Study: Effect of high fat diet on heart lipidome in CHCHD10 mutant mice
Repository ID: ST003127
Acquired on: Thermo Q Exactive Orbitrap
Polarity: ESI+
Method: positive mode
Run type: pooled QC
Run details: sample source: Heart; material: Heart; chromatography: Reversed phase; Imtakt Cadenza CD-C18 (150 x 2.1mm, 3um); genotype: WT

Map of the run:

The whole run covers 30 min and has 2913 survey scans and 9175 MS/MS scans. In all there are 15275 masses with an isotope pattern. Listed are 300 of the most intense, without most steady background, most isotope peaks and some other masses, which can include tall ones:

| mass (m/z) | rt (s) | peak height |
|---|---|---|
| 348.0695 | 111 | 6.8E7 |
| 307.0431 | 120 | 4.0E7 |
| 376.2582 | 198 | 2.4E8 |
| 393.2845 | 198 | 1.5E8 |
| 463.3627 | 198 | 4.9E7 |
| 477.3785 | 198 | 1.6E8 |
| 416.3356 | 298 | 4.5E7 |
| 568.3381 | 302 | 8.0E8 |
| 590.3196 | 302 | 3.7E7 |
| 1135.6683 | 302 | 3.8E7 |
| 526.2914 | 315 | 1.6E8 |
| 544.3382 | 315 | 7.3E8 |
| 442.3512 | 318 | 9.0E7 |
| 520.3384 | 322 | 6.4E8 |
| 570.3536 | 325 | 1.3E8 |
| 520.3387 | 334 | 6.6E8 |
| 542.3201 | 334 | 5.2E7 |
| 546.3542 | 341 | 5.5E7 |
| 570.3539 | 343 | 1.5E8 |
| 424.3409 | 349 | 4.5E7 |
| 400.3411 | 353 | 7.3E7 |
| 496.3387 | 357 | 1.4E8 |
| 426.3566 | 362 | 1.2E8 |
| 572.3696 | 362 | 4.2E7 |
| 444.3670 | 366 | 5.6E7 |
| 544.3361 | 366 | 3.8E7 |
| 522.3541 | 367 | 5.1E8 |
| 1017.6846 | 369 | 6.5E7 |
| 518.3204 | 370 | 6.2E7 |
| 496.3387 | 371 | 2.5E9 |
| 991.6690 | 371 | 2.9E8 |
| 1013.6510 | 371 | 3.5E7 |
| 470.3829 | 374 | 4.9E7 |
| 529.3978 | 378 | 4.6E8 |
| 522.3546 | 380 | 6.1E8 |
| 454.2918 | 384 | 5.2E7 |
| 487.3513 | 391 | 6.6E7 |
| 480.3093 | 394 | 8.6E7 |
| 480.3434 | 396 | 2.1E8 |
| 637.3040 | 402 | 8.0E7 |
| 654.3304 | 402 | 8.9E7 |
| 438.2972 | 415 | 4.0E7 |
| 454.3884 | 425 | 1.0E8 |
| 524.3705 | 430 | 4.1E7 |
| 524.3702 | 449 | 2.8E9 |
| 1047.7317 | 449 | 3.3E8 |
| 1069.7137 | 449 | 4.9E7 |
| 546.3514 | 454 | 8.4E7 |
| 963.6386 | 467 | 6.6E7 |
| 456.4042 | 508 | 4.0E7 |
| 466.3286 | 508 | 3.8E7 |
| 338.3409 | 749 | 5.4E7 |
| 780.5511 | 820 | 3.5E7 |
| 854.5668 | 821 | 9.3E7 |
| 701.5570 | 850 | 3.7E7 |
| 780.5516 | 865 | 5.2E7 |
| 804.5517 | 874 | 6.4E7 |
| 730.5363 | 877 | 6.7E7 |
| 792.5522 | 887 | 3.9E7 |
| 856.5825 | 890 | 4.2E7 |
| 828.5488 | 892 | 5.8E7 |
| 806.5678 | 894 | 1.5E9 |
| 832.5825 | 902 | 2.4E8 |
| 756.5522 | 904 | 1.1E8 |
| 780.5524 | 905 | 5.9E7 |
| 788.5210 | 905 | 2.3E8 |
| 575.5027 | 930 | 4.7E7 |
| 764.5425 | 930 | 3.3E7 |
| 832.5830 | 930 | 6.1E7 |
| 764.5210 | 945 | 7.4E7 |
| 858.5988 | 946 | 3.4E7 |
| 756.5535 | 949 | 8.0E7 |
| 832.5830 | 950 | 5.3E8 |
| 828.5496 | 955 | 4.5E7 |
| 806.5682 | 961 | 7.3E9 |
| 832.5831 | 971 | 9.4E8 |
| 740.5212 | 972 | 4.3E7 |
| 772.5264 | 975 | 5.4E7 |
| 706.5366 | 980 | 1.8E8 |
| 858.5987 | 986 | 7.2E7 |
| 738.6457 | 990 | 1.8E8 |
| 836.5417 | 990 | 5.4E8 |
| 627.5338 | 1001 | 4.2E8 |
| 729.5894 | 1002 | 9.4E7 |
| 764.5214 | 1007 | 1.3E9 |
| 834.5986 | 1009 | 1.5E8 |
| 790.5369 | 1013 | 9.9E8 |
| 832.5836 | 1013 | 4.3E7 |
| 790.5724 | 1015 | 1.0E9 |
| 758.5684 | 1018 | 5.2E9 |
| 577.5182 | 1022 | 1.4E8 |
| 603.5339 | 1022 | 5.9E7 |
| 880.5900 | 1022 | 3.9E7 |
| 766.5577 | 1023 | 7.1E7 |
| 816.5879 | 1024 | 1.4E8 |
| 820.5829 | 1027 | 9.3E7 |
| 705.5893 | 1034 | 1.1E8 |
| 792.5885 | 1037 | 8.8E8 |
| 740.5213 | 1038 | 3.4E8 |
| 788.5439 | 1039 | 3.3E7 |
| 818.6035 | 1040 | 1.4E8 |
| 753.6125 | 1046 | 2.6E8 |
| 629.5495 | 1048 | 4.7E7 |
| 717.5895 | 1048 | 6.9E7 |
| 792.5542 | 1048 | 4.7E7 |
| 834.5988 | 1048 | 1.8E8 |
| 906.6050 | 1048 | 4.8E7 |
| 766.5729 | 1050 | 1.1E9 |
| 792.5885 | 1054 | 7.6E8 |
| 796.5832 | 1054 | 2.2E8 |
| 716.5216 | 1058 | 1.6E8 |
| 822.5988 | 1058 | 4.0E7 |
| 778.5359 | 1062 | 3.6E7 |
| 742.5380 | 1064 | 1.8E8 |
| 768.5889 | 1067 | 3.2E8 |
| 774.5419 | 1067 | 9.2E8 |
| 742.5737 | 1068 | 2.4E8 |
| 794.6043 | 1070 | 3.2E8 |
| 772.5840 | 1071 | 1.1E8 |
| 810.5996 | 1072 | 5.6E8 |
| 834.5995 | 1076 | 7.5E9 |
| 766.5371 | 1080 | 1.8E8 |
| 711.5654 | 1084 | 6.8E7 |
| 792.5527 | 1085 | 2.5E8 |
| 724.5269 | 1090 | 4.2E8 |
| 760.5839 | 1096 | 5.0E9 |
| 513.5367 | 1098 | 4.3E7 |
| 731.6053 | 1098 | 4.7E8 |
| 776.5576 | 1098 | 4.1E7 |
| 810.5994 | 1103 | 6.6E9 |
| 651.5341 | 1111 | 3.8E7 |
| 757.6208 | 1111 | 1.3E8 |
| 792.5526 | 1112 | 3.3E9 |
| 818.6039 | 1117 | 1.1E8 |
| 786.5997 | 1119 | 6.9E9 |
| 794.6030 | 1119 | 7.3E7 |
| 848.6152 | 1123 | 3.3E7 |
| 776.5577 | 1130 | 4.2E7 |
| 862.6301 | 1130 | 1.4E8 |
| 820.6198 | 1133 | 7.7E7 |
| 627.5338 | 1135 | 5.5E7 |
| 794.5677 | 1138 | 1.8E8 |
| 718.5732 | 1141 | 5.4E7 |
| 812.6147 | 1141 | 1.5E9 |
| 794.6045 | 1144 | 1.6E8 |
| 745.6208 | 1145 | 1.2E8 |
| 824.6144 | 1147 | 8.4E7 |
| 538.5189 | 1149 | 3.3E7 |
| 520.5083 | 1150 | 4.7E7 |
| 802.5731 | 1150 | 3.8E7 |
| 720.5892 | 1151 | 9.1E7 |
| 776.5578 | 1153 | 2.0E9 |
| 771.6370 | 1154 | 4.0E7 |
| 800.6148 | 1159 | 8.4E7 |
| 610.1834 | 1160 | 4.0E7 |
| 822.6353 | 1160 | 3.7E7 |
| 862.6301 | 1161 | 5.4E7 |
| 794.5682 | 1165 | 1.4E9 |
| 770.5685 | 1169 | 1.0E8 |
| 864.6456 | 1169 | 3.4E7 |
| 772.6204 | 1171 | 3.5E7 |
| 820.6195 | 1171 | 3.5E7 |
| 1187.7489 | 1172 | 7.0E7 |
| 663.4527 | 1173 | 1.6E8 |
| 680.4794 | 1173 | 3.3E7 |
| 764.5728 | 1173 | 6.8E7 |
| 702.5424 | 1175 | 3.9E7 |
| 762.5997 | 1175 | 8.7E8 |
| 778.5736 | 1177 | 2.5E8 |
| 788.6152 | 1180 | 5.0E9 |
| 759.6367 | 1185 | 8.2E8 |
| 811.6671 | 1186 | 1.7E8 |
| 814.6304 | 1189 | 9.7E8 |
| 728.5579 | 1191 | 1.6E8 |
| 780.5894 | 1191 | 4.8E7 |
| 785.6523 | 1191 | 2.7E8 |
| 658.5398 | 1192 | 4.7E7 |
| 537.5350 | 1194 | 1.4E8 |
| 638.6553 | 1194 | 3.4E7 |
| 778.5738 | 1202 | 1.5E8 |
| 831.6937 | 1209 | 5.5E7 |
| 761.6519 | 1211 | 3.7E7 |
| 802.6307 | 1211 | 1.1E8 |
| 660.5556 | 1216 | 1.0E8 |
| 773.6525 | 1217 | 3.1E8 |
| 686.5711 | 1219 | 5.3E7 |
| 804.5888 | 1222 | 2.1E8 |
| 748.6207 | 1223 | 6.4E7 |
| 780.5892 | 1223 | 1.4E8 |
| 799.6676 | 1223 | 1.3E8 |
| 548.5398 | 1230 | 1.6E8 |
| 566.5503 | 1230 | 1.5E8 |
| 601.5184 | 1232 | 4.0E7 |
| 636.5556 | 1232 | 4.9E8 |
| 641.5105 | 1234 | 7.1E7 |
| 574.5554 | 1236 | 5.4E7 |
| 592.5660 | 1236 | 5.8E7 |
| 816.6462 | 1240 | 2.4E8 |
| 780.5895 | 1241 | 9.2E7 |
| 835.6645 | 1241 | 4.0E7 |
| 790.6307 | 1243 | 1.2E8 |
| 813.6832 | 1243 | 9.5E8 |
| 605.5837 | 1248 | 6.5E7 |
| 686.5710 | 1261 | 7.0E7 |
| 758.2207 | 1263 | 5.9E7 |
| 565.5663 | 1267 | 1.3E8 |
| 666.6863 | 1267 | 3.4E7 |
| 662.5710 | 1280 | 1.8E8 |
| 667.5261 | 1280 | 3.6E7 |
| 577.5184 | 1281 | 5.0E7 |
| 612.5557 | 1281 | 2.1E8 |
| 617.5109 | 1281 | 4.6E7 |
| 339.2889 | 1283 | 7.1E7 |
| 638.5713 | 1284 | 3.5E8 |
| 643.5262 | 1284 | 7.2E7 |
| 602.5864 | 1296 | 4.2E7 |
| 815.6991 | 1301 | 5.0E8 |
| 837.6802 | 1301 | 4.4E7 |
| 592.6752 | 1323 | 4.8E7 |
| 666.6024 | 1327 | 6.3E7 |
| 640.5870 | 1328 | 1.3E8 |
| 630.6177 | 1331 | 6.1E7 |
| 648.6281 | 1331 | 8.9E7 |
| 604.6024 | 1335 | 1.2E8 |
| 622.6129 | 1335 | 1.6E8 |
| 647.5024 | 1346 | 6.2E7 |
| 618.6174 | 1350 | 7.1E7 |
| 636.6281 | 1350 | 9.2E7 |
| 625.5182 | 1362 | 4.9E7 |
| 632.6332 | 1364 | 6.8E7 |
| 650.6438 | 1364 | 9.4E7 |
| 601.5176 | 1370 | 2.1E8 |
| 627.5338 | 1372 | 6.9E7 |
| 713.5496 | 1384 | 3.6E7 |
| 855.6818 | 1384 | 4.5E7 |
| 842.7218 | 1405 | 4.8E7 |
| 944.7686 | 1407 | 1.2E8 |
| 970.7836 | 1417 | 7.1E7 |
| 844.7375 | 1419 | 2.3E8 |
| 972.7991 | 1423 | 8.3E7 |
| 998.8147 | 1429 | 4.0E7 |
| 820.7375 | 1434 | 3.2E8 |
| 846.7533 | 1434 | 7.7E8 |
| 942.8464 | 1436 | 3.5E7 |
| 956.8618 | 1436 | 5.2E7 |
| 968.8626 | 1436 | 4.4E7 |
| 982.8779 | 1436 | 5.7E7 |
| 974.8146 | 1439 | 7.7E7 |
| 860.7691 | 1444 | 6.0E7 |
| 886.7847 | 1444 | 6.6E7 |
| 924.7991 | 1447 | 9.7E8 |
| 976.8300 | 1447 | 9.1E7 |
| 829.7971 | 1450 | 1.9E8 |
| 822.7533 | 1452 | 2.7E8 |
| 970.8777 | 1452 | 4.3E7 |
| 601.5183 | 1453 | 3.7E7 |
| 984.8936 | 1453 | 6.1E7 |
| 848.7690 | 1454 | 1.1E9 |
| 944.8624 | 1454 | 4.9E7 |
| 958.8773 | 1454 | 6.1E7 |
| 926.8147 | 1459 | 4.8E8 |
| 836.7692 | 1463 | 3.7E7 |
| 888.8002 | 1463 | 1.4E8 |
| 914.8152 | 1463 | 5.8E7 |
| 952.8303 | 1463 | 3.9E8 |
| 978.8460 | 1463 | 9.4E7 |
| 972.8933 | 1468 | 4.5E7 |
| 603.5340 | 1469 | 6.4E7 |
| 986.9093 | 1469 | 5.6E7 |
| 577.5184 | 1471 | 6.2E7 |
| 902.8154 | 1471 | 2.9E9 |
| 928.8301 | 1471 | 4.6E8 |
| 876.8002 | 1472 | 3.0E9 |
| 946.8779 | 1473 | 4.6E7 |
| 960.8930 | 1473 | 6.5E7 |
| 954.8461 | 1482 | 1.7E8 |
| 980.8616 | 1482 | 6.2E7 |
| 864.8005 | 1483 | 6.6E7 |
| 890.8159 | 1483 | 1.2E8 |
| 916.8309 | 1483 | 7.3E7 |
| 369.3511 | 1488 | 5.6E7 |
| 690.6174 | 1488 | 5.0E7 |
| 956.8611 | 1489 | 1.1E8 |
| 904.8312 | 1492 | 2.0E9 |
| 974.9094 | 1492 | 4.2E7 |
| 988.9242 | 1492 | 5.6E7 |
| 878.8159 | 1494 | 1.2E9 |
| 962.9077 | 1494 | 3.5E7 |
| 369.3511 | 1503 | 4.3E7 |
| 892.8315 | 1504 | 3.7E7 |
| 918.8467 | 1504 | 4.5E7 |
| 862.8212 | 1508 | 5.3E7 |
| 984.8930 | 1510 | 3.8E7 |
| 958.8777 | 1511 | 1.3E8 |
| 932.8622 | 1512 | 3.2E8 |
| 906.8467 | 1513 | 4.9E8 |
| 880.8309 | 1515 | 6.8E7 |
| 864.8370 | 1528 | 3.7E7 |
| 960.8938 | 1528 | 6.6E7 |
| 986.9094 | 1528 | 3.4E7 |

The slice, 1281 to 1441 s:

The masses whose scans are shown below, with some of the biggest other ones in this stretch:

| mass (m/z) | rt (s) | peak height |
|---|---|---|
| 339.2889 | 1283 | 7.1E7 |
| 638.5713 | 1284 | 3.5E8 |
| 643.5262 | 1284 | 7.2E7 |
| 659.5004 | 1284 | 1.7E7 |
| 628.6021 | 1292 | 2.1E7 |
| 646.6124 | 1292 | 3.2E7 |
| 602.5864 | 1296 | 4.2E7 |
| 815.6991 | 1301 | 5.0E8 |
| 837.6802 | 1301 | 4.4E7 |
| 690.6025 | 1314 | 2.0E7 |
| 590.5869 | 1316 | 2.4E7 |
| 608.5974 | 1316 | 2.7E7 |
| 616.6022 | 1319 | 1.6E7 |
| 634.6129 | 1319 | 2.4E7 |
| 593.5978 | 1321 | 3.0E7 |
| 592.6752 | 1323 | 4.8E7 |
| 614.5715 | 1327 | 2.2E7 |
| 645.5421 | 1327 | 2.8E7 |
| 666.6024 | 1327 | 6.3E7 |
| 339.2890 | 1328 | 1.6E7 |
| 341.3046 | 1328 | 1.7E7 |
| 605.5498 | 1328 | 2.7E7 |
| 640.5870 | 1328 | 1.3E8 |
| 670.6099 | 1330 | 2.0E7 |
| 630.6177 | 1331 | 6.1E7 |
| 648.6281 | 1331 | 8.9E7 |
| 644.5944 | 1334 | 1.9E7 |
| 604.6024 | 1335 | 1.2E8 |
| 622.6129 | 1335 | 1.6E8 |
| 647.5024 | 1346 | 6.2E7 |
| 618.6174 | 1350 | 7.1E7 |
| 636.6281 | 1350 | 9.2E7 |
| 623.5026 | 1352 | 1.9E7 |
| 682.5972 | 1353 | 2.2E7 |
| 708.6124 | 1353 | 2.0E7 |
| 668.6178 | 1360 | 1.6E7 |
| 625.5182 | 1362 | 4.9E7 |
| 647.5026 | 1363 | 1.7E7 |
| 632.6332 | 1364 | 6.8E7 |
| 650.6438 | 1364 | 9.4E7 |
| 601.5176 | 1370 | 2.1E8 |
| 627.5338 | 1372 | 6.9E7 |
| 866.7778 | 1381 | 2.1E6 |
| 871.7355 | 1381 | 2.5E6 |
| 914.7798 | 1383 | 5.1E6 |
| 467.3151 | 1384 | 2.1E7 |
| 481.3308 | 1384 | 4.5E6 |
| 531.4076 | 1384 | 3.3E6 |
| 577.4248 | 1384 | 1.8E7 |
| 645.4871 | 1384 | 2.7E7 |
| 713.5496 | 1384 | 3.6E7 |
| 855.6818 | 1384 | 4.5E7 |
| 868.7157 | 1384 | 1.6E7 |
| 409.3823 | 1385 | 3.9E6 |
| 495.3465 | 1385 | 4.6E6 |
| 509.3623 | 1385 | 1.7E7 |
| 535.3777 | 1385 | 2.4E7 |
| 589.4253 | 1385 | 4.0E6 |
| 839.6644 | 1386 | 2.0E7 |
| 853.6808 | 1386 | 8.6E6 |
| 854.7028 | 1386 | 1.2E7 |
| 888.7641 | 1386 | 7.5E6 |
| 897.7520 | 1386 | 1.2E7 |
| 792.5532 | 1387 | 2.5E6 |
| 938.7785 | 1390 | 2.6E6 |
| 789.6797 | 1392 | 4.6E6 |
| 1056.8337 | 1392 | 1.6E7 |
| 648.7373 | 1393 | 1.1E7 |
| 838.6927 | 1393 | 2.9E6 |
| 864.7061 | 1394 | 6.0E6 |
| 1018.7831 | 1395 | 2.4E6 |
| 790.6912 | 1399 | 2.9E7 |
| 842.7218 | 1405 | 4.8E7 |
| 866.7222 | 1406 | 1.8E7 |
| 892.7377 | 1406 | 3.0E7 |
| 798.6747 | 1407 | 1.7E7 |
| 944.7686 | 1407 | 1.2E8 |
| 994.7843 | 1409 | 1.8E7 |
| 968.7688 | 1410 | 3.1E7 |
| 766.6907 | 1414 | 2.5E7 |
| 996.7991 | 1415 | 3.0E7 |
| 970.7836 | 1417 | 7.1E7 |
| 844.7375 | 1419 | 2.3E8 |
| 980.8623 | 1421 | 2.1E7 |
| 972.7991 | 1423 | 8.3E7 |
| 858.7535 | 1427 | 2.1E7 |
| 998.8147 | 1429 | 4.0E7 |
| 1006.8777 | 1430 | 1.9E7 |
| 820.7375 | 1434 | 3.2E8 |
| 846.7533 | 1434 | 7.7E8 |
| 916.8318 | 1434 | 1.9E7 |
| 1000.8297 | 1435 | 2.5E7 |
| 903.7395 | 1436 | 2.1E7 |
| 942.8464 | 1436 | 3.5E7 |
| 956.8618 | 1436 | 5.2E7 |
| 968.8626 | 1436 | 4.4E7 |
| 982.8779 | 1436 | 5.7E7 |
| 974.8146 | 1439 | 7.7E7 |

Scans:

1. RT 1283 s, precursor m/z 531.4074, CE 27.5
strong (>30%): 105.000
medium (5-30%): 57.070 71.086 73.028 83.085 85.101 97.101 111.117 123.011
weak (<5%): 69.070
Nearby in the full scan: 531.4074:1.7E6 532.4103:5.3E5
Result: Likely CCCCCCCCCCCCOC(=O)CCSCCC(=O)OCCCCCCC(O)CCCCC or a close isomer (C30H58O5S, [M+H]+). Class: Carboxylic acids and derivatives.
Peak assignments: m/z 123.011 C3H7O3S+; m/z 111.117 C8H15+; m/z 105.000 C3H5O2S+; m/z 97.101 C7H13+; m/z 85.101 C6H13+; m/z 83.085 C6H11+; m/z 73.028 C3H5O2+; m/z 71.086 C5H11+; m/z 69.070 C5H9+; m/z 57.070 C4H9+

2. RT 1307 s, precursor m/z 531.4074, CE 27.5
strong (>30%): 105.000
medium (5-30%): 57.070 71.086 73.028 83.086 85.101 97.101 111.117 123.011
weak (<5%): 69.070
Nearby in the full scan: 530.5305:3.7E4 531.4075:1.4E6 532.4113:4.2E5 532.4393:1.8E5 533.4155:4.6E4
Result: Likely CCCCCCCCCCCCOC(=O)CCSCCC(=O)OCCCCCCC(O)CCCCC or a close isomer (C30H58O5S, [M+H]+). Class: Carboxylic acids and derivatives.
Peak assignments: m/z 123.011 C3H7O3S+; m/z 111.117 C8H15+; m/z 105.000 C3H5O2S+; m/z 97.101 C7H13+; m/z 85.101 C6H13+; m/z 83.086 C6H11+; m/z 73.028 C3H5O2+; m/z 71.086 C5H11+; m/z 69.070 C5H9+; m/z 57.070 C4H9+

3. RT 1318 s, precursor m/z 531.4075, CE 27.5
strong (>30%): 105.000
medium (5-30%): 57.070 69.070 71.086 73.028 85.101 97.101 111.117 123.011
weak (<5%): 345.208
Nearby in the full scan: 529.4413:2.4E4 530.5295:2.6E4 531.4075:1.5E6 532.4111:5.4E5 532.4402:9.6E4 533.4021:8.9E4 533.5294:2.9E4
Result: Likely CCCCCCCCCCCCOC(=O)CCSCCC(=O)OCCCCCCC(O)CCCCC or a close isomer (C30H58O5S, [M+H]+). Class: Carboxylic acids and derivatives.
Peak assignments: m/z 345.208 C18H33O4S+; m/z 123.011 C3H7O3S+; m/z 111.117 C8H15+; m/z 105.000 C3H5O2S+; m/z 97.101 C7H13+; m/z 85.101 C6H13+; m/z 73.028 C3H5O2+; m/z 71.086 C5H11+; m/z 69.070 C5H9+; m/z 57.070 C4H9+

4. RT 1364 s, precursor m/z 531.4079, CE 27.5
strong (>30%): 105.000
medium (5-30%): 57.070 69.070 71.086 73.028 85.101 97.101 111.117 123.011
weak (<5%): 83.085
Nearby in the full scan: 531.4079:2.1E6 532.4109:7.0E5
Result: Likely CCCCCCCCCCCCOC(=O)CCSCCC(=O)OCCCCCCC(O)CCCCC or a close isomer (C30H58O5S, [M+H]+). Class: Carboxylic acids and derivatives.
Peak assignments: m/z 123.011 C3H7O3S+; m/z 111.117 C8H15+; m/z 105.000 C3H5O2S+; m/z 97.101 C7H13+; m/z 85.101 C6H13+; m/z 83.085 C6H11+; m/z 73.028 C3H5O2+; m/z 71.086 C5H11+; m/z 69.070 C5H9+; m/z 57.070 C4H9+

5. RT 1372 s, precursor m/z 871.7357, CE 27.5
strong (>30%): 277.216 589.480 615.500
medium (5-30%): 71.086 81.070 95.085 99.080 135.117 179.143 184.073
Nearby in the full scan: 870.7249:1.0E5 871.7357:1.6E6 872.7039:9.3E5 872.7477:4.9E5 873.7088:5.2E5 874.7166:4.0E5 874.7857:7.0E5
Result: Ion C55H99O7+, likely [M+H]+ of C55H98O7; structure open. Class: Glycerolipids.
Peak assignments: m/z 615.500 C39H67O5+; m/z 589.480 C37H65O5+; m/z 277.216 C18H29O2+; m/z 179.143 C12H19O+; m/z 135.117 C10H15+; m/z 99.080 C6H11O+; m/z 95.085 C7H11+; m/z 81.070 C6H9+; m/z 71.086 C5H11+

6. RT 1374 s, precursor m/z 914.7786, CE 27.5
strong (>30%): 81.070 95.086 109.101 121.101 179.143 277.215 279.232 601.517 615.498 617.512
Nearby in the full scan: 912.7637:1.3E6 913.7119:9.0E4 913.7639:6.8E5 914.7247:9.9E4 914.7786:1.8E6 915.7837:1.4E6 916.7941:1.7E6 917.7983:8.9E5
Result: Ion formula probably C57H104NO7+.
Peak assignments: m/z 617.512 C39H69O5+; m/z 615.498 C39H67O5+; m/z 601.517 C39H69O4+; m/z 279.232 C18H31O2+; m/z 277.215 C18H29O2+; m/z 179.143 C12H19O+; m/z 121.101 C9H13+; m/z 109.101 C8H13+; m/z 95.086 C7H11+; m/z 81.070 C6H9+

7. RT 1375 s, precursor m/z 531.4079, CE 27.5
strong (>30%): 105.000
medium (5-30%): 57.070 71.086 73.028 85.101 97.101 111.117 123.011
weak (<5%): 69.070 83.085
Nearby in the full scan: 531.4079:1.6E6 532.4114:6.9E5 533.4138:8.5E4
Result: Likely CCCCCCCCCCCCOC(=O)CCSCCC(=O)OCCCCCCC(O)CCCCC or a close isomer (C30H58O5S, [M+H]+). Class: Carboxylic acids and derivatives.
Peak assignments: m/z 123.011 C3H7O3S+; m/z 111.117 C8H15+; m/z 105.000 C3H5O2S+; m/z 97.101 C7H13+; m/z 85.101 C6H13+; m/z 83.085 C6H11+; m/z 73.028 C3H5O2+; m/z 71.086 C5H11+; m/z 69.070 C5H9+; m/z 57.070 C4H9+

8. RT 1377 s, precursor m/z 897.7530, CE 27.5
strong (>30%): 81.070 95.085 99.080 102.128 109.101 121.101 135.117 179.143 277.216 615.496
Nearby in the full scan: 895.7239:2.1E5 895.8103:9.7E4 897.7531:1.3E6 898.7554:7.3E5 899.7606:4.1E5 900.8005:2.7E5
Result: Ion formula probably C57H101O7+. This ion alone may not settle the call.
Peak assignments: m/z 615.496 C39H67O5+; m/z 277.216 C18H29O2+; m/z 179.143 C12H19O+; m/z 135.117 C10H15+; m/z 121.101 C9H13+; m/z 109.101 C8H13+; m/z 99.080 C6H11O+; m/z 95.085 C7H11+; m/z 81.070 C6H9+

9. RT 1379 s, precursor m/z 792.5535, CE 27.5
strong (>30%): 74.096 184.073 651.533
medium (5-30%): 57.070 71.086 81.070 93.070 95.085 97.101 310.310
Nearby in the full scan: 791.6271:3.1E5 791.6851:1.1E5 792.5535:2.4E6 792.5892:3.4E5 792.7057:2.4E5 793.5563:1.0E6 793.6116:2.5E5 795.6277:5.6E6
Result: Ion formula probably C45H79NO8P+. Class: Glycerophospholipids.
Peak assignments: m/z 310.310 C20H40NO+; m/z 97.101 C7H13+; m/z 95.085 C7H11+; m/z 93.070 C7H9+; m/z 81.070 C6H9+; m/z 74.096 C4H12N+; m/z 71.086 C5H11+; m/z 57.070 C4H9+

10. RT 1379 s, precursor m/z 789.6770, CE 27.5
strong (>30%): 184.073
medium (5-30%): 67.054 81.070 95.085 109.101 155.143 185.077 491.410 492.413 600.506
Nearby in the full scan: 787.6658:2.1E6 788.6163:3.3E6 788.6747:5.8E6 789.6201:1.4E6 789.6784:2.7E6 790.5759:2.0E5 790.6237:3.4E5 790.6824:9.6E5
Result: Fragments with one fitting formula: 155.143 C10H19O+, 109.101 C8H13+, 95.085 C7H11+, 81.070 C6H9+, 67.054 C5H7+.

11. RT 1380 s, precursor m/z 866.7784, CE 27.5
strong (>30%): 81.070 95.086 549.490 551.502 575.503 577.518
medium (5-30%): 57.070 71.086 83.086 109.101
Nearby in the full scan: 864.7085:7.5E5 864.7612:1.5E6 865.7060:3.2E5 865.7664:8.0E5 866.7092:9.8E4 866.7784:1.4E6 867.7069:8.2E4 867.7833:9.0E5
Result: The ion is C53H104NO7+. Class: Glycerolipids.
Peak assignments: m/z 577.518 C37H69O4+; m/z 551.502 C35H67O4+; m/z 549.490 C35H65O4+; m/z 109.101 C8H13+; m/z 95.086 C7H11+; m/z 83.086 C6H11+; m/z 81.070 C6H9+; m/z 71.086 C5H11+; m/z 57.070 C4H9+

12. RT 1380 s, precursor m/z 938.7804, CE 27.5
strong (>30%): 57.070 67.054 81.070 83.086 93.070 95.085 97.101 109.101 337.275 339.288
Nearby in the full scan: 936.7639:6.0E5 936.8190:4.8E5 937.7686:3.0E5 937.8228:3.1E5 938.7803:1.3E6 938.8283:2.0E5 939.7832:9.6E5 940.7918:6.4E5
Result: Ion formula probably C57H105NNaO7+. This ion alone may not settle the call.
Peak assignments: m/z 339.288 C19H40NaO3+; m/z 337.275 C21H37O3+; m/z 109.101 C8H13+; m/z 97.101 C7H13+; m/z 95.085 C7H11+; m/z 93.070 C7H9+; m/z 83.086 C6H11+; m/z 81.070 C6H9+; m/z 67.054 C5H7+; m/z 57.070 C4H9+

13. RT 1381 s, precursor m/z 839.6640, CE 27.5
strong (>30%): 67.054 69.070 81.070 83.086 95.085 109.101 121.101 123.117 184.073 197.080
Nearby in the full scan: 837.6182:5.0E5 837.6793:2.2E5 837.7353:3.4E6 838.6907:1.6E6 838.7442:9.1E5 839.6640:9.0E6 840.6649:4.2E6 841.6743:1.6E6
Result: Fragments with one fitting formula: 123.117 C9H15+, 121.101 C9H13+, 109.101 C8H13+, 95.085 C7H11+, 83.086 C6H11+, 81.070 C6H9+, 69.070 C5H9+, 67.054 C5H7+.

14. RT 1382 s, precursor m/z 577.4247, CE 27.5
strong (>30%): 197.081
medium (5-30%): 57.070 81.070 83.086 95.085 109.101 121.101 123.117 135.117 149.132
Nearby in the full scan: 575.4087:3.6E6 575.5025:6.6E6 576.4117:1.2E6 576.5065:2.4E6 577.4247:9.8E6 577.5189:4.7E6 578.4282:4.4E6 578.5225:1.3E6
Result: The ion is C38H57O4+. Class: Prenol lipids.
Peak assignments: m/z 197.081 C10H13O4+; m/z 149.132 C11H17+; m/z 135.117 C10H15+; m/z 123.117 C9H15+; m/z 121.101 C9H13+; m/z 109.101 C8H13+; m/z 95.085 C7H11+; m/z 83.086 C6H11+; m/z 81.070 C6H9+; m/z 57.070 C4H9+

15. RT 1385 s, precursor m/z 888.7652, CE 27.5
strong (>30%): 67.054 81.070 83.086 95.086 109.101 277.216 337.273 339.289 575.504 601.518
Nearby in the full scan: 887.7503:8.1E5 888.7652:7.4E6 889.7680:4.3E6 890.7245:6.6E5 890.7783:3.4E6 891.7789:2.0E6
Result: This mass peaks at the same time as that of scan 5, and the two masses fit one molecule, C55H98O7, as [M+H]+ there and [M+NH4]+ here. The ion is then C55H102NO7+.
Peak assignments: m/z 601.518 C39H69O4+; m/z 575.504 C37H67O4+; m/z 339.289 C21H39O3+; m/z 337.273 C21H37O3+; m/z 277.216 C18H29O2+; m/z 109.101 C8H13+; m/z 95.086 C7H11+; m/z 83.086 C6H11+; m/z 81.070 C6H9+; m/z 67.054 C5H7+

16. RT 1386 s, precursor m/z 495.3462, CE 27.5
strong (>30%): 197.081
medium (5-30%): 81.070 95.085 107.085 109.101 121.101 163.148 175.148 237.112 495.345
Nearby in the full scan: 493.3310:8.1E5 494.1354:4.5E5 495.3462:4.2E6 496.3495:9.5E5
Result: Candidate ion formulas, none certain: C32H47O4+ 0.89. If C32H47O4+: fragment formulas: 237.112 C13H17O4+, 197.081 C10H13O4+, 175.148 C13H19+, 163.148 C12H19+, 121.101 C9H13+, 109.101 C8H13+, 107.085 C8H11+, 95.085 C7H11+, 81.070 C6H9+.

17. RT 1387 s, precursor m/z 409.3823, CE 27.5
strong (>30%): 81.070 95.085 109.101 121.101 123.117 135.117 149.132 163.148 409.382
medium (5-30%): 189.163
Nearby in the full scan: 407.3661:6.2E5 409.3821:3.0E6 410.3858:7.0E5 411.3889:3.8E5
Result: Ion formula probably C30H49+. This spectrum alone may not be enough to confirm it.
Peak assignments: m/z 409.382 precursor; m/z 189.163 C14H21+; m/z 163.148 C12H19+; m/z 149.132 C11H17+; m/z 135.117 C10H15+; m/z 123.117 C9H15+; m/z 121.101 C9H13+; m/z 109.101 C8H13+; m/z 95.085 C7H11+; m/z 81.070 C6H9+

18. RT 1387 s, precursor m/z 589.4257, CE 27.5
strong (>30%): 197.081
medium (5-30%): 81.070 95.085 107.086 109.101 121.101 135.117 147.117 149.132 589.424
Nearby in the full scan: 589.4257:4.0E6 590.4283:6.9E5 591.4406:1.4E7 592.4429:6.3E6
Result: Fragments with one fitting formula: 149.132 C11H17+, 147.117 C11H15+, 135.117 C10H15+, 121.101 C9H13+, 109.101 C8H13+, 107.086 C8H11+, 95.085 C7H11+, 81.070 C6H9+. Candidate ion formulas, none certain: C39H57O4+ 0.43.

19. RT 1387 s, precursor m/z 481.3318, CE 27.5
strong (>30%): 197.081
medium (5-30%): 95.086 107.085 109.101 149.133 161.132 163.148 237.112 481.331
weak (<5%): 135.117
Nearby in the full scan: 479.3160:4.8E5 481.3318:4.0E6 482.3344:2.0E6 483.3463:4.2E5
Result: Candidate ion formulas, none certain: C31H45O4+ 0.59. If right, neutral C31H44O4, [M+H]+. If C31H45O4+: fragments: 237.112 C13H17O4+, 197.081 C10H13O4+, 163.148 C12H19+, 161.132 C12H17+, 149.133 C11H17+, 135.117 C10H15+, 109.101 C8H13+, 107.085 C8H11+, 95.086 C7H11+.

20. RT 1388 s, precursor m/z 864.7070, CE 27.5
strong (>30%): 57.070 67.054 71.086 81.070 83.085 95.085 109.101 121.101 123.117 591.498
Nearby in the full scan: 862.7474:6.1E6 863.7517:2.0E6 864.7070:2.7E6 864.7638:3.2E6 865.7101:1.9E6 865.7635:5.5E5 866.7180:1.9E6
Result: Ion formula probably C55H94NO6+. The spectrum may be mixed.
Peak assignments: m/z 591.498 C37H67O5+; m/z 123.117 C9H15+; m/z 121.101 C9H13+; m/z 109.101 C8H13+; m/z 95.085 C7H11+; m/z 83.085 C6H11+; m/z 81.070 C6H9+; m/z 71.086 C5H11+; m/z 67.054 C5H7+; m/z 57.070 C4H9+

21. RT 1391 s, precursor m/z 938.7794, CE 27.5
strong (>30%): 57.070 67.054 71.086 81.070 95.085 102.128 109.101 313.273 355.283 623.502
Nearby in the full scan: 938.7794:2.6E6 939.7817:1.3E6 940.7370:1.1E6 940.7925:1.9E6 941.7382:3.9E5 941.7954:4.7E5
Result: Ion formula probably C57H105NNaO7+. This ion alone may not settle the call.
Peak assignments: m/z 623.502 C39H68NaO4+; m/z 313.273 C19H37O3+; m/z 109.101 C8H13+; m/z 102.128 C6H16N+; m/z 95.085 C7H11+; m/z 81.070 C6H9+; m/z 71.086 C5H11+; m/z 67.054 C5H7+; m/z 57.070 C4H9+

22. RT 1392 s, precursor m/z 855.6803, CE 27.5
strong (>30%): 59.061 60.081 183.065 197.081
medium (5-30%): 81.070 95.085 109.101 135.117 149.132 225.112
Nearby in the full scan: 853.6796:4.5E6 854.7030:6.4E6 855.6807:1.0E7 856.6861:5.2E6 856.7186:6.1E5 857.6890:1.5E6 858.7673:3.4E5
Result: Ion formula probably C52H96KO6+. This ion alone may not settle the call.
Peak assignments: m/z 225.112 C12H17O4+; m/z 197.081 C10H13O4+; m/z 183.065 C9H11O4+; m/z 149.132 C11H17+; m/z 135.117 C10H15+; m/z 109.101 C8H13+; m/z 95.085 C7H11+; m/z 81.070 C6H9+

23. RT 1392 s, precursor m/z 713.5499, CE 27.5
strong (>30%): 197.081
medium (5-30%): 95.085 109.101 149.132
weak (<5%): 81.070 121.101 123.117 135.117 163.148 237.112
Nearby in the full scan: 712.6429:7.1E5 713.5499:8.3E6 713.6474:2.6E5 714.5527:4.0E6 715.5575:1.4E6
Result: Ion formula probably C48H73O4+.
Peak assignments: m/z 237.112 C13H17O4+; m/z 197.081 C10H13O4+; m/z 163.148 C12H19+; m/z 149.132 C11H17+; m/z 135.117 C10H15+; m/z 123.117 C9H15+; m/z 121.101 C9H13+; m/z 109.101 C8H13+; m/z 95.085 C7H11+; m/z 81.070 C6H9+

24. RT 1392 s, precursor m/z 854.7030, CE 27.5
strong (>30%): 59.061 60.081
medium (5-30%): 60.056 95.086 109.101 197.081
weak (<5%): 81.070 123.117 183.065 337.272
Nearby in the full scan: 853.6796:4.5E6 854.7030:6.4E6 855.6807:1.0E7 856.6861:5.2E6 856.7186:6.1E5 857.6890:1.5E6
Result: Fragments with one fitting formula: 109.101 C8H13+, 95.086 C7H11+, 60.081 C3H10N+, 59.061 C2H7N2+.

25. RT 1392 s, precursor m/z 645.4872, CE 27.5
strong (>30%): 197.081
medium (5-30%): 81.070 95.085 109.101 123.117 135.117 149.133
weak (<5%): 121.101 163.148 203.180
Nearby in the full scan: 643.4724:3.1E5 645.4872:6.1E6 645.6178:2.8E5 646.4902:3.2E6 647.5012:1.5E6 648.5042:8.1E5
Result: Candidate ion formulas, none certain: C43H65O4+ 0.75. If right, neutral C43H64O4, [M+H]+. If C43H65O4+: assigned ions: 203.180 C15H23+, 197.081 C10H13O4+, 163.148 C12H19+, 149.133 C11H17+, 135.117 C10H15+, 123.117 C9H15+, 121.101 C9H13+, 109.101 C8H13+, 95.085 C7H11+, 81.070 C6H9+.

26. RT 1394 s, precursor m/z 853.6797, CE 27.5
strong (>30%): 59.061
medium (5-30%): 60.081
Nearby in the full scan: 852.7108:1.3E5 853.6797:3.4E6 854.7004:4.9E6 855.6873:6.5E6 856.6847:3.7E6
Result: Fragments with one fitting formula: 60.081 C3H10N+, 59.061 C2H7N2+.

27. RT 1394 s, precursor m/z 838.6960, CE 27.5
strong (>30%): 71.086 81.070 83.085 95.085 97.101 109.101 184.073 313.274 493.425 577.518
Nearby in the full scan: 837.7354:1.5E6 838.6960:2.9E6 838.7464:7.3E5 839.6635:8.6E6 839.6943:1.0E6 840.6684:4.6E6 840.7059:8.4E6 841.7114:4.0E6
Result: Fragments with one fitting formula: 109.101 C8H13+, 97.101 C7H13+, 95.085 C7H11+, 83.085 C6H11+, 81.070 C6H9+, 71.086 C5H11+.

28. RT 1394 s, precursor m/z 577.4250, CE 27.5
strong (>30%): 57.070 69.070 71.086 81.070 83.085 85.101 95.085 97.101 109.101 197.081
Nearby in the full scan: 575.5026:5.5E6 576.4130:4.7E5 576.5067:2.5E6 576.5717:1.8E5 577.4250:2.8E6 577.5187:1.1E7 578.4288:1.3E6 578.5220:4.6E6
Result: The ion is C38H57O4+. A better scan would help confirm this. The spectrum may be mixed.
Peak assignments: m/z 197.081 C10H13O4+; m/z 109.101 C8H13+; m/z 97.101 C7H13+; m/z 95.085 C7H11+; m/z 85.101 C6H13+; m/z 83.085 C6H11+; m/z 81.070 C6H9+; m/z 71.086 C5H11+; m/z 69.070 C5H9+; m/z 57.070 C4H9+

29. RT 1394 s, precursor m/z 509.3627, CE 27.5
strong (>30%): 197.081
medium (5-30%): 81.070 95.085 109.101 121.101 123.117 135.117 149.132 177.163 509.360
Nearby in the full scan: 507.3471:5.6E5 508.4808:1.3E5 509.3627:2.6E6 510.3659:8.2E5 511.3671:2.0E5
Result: Ion formula probably C33H49O4+.
Peak assignments: m/z 509.360 precursor; m/z 197.081 C10H13O4+; m/z 177.163 C13H21+; m/z 149.132 C11H17+; m/z 135.117 C10H15+; m/z 123.117 C9H15+; m/z 121.101 C9H13+; m/z 109.101 C8H13+; m/z 95.085 C7H11+; m/z 81.070 C6H9+

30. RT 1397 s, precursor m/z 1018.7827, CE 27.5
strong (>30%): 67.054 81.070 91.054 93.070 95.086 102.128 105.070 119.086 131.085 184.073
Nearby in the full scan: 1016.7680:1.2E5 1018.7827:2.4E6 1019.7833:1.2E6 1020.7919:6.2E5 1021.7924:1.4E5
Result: Precursor ion composition C67H104NO6+; no structure assigned.
Peak assignments: m/z 131.085 C10H11+; m/z 119.086 C9H11+; m/z 105.070 C8H9+; m/z 102.128 C6H16N+; m/z 95.086 C7H11+; m/z 93.070 C7H9+; m/z 91.054 C7H7+; m/z 81.070 C6H9+; m/z 67.054 C5H7+

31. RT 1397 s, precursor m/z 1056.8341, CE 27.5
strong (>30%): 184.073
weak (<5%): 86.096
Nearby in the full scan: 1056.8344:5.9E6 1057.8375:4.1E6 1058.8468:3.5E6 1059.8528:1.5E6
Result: Ion C64H115NO8P+, likely [M+H]+ of C64H114NO8P; structure open.
Peak assignments: m/z 86.096 C5H12N+

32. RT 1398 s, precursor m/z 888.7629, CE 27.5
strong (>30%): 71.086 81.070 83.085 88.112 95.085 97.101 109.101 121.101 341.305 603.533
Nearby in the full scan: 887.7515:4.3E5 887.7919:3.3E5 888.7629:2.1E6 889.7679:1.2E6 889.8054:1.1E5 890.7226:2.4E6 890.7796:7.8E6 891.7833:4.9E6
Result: This mass peaks at the same time as that of scan 5, and together they fit one molecule, C55H98O7, as [M+H]+ there and [M+NH4]+ here. The ion is then C55H102NO7+.
Peak assignments: m/z 603.533 C39H71O4+; m/z 341.305 C21H41O3+; m/z 121.101 C9H13+; m/z 109.101 C8H13+; m/z 97.101 C7H13+; m/z 95.085 C7H11+; m/z 83.085 C6H11+; m/z 81.070 C6H9+; m/z 71.086 C5H11+

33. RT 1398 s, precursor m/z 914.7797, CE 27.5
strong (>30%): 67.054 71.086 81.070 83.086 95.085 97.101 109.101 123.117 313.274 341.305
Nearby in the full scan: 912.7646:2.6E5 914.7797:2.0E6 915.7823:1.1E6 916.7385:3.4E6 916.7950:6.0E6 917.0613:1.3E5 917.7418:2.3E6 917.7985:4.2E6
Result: The ion is C57H104NO7+. A better scan would help confirm this.
Peak assignments: m/z 341.305 C21H41O3+; m/z 313.274 C19H37O3+; m/z 123.117 C9H15+; m/z 109.101 C8H13+; m/z 97.101 C7H13+; m/z 95.085 C7H11+; m/z 83.086 C6H11+; m/z 81.070 C6H9+; m/z 71.086 C5H11+; m/z 67.054 C5H7+

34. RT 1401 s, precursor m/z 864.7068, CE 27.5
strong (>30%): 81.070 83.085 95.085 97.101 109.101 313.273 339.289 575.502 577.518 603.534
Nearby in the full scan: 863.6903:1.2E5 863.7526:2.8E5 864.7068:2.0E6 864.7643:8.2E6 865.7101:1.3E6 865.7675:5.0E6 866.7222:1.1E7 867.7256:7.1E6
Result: Ion formula probably C55H94NO6+. The spectrum may be mixed.
Peak assignments: m/z 603.534 C39H71O4+; m/z 577.518 C37H69O4+; m/z 575.502 C37H67O4+; m/z 339.289 C21H39O3+; m/z 313.273 C19H37O3+; m/z 109.101 C8H13+; m/z 97.101 C7H13+; m/z 95.085 C7H11+; m/z 83.085 C6H11+; m/z 81.070 C6H9+

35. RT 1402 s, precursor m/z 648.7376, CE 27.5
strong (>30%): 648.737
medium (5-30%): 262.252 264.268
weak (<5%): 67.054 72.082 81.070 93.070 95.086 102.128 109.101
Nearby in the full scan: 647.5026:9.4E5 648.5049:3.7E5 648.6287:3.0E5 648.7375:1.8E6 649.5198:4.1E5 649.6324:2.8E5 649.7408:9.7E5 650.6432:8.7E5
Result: Fragments with one fitting formula: 109.101 C8H13+, 102.128 C6H16N+, 95.086 C7H11+, 93.070 C7H9+, 81.070 C6H9+, 67.054 C5H7+.

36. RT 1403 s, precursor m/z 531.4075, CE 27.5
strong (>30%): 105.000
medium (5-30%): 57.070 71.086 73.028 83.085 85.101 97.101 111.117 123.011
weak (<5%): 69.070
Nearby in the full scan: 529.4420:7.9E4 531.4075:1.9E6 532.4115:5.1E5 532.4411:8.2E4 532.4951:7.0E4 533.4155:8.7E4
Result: Likely CCCCCCCCCCCCOC(=O)CCSCCC(=O)OCCCCCCC(O)CCCCC or a close isomer (C30H58O5S, [M+H]+). Class: Carboxylic acids and derivatives.
Peak assignments: m/z 123.011 C3H7O3S+; m/z 111.117 C8H15+; m/z 105.000 C3H5O2S+; m/z 97.101 C7H13+; m/z 85.101 C6H13+; m/z 83.085 C6H11+; m/z 73.028 C3H5O2+; m/z 71.086 C5H11+; m/z 69.070 C5H9+; m/z 57.070 C4H9+

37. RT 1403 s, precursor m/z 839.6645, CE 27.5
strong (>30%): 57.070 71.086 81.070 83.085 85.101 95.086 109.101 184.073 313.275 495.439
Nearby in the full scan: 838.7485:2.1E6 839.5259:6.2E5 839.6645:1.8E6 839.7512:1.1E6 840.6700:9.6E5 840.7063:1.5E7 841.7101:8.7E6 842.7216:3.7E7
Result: Fragments with one fitting formula: 109.101 C8H13+, 95.086 C7H11+, 85.101 C6H13+, 83.085 C6H11+, 81.070 C6H9+, 71.086 C5H11+, 57.070 C4H9+.

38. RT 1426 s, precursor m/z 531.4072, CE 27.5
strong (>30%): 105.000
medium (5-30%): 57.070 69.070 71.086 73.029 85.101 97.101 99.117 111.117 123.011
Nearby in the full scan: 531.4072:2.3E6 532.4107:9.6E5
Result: Likely CCCCCCCCCCCCOC(=O)CCSCCC(=O)OCCCCCCC(O)CCCCC or a close isomer (C30H58O5S, [M+H]+). Class: Carboxylic acids and derivatives.
Peak assignments: m/z 123.011 C3H7O3S+; m/z 111.117 C8H15+; m/z 105.000 C3H5O2S+; m/z 99.117 C7H15+; m/z 97.101 C7H13+; m/z 85.101 C6H13+; m/z 73.029 C3H5O2+; m/z 71.086 C5H11+; m/z 69.070 C5H9+; m/z 57.070 C4H9+

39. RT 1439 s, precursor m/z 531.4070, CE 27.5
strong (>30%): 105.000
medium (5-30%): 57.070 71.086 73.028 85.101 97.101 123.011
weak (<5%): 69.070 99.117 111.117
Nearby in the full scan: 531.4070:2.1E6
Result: Likely CCCCCCCCCCCCOC(=O)CCSCCC(=O)OCCCCCCC(O)CCCCC or a close isomer (C30H58O5S, [M+H]+). Class: Carboxylic acids and derivatives.
Peak assignments: m/z 123.011 C3H7O3S+; m/z 111.117 C8H15+; m/z 105.000 C3H5O2S+; m/z 97.101 C7H13+; m/z 85.101 C6H13+; m/z 73.028 C3H5O2+; m/z 71.086 C5H11+; m/z 57.070 C4H9+

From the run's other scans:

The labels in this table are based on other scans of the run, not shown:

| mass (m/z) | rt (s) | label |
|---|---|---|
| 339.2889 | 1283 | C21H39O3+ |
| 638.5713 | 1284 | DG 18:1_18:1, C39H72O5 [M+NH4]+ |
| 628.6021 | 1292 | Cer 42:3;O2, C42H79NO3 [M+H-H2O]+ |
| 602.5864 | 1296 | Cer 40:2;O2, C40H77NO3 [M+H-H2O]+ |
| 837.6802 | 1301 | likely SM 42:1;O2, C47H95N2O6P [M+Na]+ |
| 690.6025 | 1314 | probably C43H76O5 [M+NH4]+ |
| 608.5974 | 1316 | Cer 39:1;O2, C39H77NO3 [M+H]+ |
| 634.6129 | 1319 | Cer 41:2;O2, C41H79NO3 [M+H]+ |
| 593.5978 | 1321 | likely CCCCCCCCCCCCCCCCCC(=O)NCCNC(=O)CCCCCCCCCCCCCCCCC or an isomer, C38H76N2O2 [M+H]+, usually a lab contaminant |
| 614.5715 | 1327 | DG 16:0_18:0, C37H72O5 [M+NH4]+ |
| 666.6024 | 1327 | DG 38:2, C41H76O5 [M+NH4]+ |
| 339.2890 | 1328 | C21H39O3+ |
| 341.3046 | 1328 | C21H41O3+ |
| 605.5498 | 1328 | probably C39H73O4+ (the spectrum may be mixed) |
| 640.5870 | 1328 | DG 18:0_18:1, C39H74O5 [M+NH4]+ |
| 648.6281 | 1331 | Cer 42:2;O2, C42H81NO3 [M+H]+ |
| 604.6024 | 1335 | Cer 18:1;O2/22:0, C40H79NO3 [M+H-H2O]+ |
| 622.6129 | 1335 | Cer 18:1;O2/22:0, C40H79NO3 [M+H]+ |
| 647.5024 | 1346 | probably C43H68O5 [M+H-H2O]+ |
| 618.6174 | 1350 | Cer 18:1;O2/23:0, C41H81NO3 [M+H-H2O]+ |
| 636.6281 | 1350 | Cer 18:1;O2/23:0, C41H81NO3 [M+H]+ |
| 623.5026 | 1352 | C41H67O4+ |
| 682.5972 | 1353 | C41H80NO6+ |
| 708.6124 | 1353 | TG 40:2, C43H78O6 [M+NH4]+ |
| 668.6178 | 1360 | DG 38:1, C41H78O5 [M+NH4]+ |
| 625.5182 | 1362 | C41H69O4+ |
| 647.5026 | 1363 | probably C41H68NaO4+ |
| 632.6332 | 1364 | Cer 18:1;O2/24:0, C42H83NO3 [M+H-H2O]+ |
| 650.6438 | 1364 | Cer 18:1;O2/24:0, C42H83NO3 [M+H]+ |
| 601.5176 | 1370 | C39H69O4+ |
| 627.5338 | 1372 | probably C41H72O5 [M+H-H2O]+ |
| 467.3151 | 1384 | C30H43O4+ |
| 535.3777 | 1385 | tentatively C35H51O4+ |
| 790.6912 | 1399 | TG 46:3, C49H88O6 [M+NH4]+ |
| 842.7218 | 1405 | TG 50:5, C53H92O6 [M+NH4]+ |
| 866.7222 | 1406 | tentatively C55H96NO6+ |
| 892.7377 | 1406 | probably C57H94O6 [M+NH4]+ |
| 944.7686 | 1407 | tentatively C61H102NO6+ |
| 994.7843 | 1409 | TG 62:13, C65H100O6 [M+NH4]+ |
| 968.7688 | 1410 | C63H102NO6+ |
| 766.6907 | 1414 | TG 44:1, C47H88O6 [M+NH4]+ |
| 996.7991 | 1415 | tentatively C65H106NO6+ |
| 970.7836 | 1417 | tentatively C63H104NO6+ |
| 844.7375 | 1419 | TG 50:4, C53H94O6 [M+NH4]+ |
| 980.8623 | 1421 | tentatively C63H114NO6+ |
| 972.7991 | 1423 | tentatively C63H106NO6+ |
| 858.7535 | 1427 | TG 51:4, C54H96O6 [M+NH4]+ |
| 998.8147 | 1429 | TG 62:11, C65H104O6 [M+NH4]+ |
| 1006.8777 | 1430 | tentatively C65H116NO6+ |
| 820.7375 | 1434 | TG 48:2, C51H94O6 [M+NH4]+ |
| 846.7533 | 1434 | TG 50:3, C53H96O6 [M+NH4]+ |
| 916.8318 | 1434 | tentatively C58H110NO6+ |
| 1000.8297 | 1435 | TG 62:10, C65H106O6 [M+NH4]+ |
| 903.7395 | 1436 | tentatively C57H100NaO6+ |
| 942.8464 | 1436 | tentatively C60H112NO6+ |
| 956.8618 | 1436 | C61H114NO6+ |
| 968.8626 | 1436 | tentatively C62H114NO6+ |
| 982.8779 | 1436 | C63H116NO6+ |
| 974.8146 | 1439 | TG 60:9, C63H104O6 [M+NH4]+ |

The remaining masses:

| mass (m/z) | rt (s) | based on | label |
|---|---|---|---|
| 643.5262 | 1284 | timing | probably [M+Na]+ of the molecule that gives 638.5713 (DG 18:1_18:1) |
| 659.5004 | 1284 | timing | probably [M+K]+ of the molecule that gives 638.5713 (DG 18:1_18:1) |
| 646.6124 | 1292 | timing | probably [M+H]+ of the molecule that gives 628.6021 (Cer 42:3;O2) |
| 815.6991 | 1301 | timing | probably [M+H]+ of the molecule that gives 837.6802 (likely SM 42:1;O2) |
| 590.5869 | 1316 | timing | probably [M+H-H2O]+ of the molecule that gives 608.5974 (Cer 39:1;O2) |
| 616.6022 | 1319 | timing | probably [M+H-H2O]+ of the molecule that gives 634.6129 (Cer 41:2;O2) |
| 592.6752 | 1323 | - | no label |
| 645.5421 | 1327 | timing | probably [M+Na]+ of the molecule that gives 640.5870 (DG 18:0_18:1) |
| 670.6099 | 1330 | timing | probably [M+Na]+ of the molecule that gives 648.6281 (Cer 42:2;O2) |
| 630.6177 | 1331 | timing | probably [M+H-H2O]+ of the molecule that gives 648.6281 (Cer 42:2;O2) |
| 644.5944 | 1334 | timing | probably [M+Na]+ of the molecule that gives 622.6129 (Cer 18:1;O2/22:0) |
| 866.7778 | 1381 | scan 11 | C53H104NO7+ |
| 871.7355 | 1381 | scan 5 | probably C55H98O7 [M+H]+ |
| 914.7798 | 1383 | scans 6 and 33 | tentatively C57H104NO7+ |
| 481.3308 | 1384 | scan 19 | no label |
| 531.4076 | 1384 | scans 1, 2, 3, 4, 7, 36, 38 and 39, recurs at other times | likely CCCCCCCCCCCCOC(=O)CCSCCC(=O)OCCCCCCC(O)CCCCC or an isomer, C30H58O5S [M+H]+, usually a lab contaminant (perhaps background, or a peak's tail) |
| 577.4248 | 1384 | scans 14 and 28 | C38H57O4+ |
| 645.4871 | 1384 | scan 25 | no label |
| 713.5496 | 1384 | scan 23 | tentatively C48H73O4+ |
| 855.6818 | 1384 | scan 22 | tentatively C52H96KO6+ |
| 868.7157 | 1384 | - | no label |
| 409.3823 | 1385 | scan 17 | tentatively C30H49+ |
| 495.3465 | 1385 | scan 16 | no label |
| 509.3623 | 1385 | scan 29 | tentatively C33H49O4+ |
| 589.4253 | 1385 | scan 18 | no label |
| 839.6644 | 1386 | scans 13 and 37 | no label |
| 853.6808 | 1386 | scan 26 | no label |
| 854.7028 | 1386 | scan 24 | no label |
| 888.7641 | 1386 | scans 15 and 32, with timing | probably [M+NH4]+ of the molecule that gives 871.7355 (C55H98O7) |
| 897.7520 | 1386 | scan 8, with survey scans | probably an isotope peak of 896.7469, and not the ion that its scan alone suggests |
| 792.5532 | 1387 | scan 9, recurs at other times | tentatively C45H79NO8P+ (perhaps background, or a peak's tail) |
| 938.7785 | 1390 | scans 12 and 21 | tentatively C57H105NNaO7+ |
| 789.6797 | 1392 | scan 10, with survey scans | probably an isotope peak of 788.6750 |
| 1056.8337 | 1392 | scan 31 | probably C64H114NO8P [M+H]+ |
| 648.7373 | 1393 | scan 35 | no label |
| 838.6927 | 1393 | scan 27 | no label |
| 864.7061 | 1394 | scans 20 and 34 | tentatively C55H94NO6+ (the spectrum may be mixed) |
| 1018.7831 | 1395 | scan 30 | C67H104NO6+ |
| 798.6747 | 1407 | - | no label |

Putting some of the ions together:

- At 1284 s, 3 masses probably come from one molecule, DG 18:1_18:1 (C39H72O5): 638.5713 [M+NH4]+, 643.5262 [M+Na]+ and 659.5004 [M+K]+.
- At 1292 s, 2 masses probably come from one molecule, Cer 42:3;O2 (C42H79NO3): 628.6021 [M+H-H2O]+ and 646.6124 [M+H]+.
- At 1301 s, 2 masses probably come from one molecule, likely SM 42:1;O2 (C47H95N2O6P): 837.6802 [M+Na]+ and 815.6991 [M+H]+.
- At 1316 s, 2 masses probably come from one molecule, Cer 39:1;O2 (C39H77NO3): 608.5974 [M+H]+ and 590.5869 [M+H-H2O]+.
- At 1319 s, 2 masses probably come from one molecule, Cer 41:2;O2 (C41H79NO3): 634.6129 [M+H]+ and 616.6022 [M+H-H2O]+.
- At 1328 s, 2 masses probably come from one molecule, DG 18:0_18:1 (C39H74O5): 640.5870 [M+NH4]+ and 645.5421 [M+Na]+.
- At 1331 s, 3 masses probably come from one molecule, Cer 42:2;O2 (C42H81NO3): 648.6281 [M+H]+, 670.6099 [M+Na]+ and 630.6177 [M+H-H2O]+.
- At 1335 s, 2 masses probably come from one molecule, Cer 18:1;O2/22:0 (C40H79NO3): 622.6129 [M+H]+ and 644.5944 [M+Na]+.
- At 1381 s, 2 masses probably come from one molecule, C55H98O7: 871.7355 [M+H]+ and 888.7641 [M+NH4]+.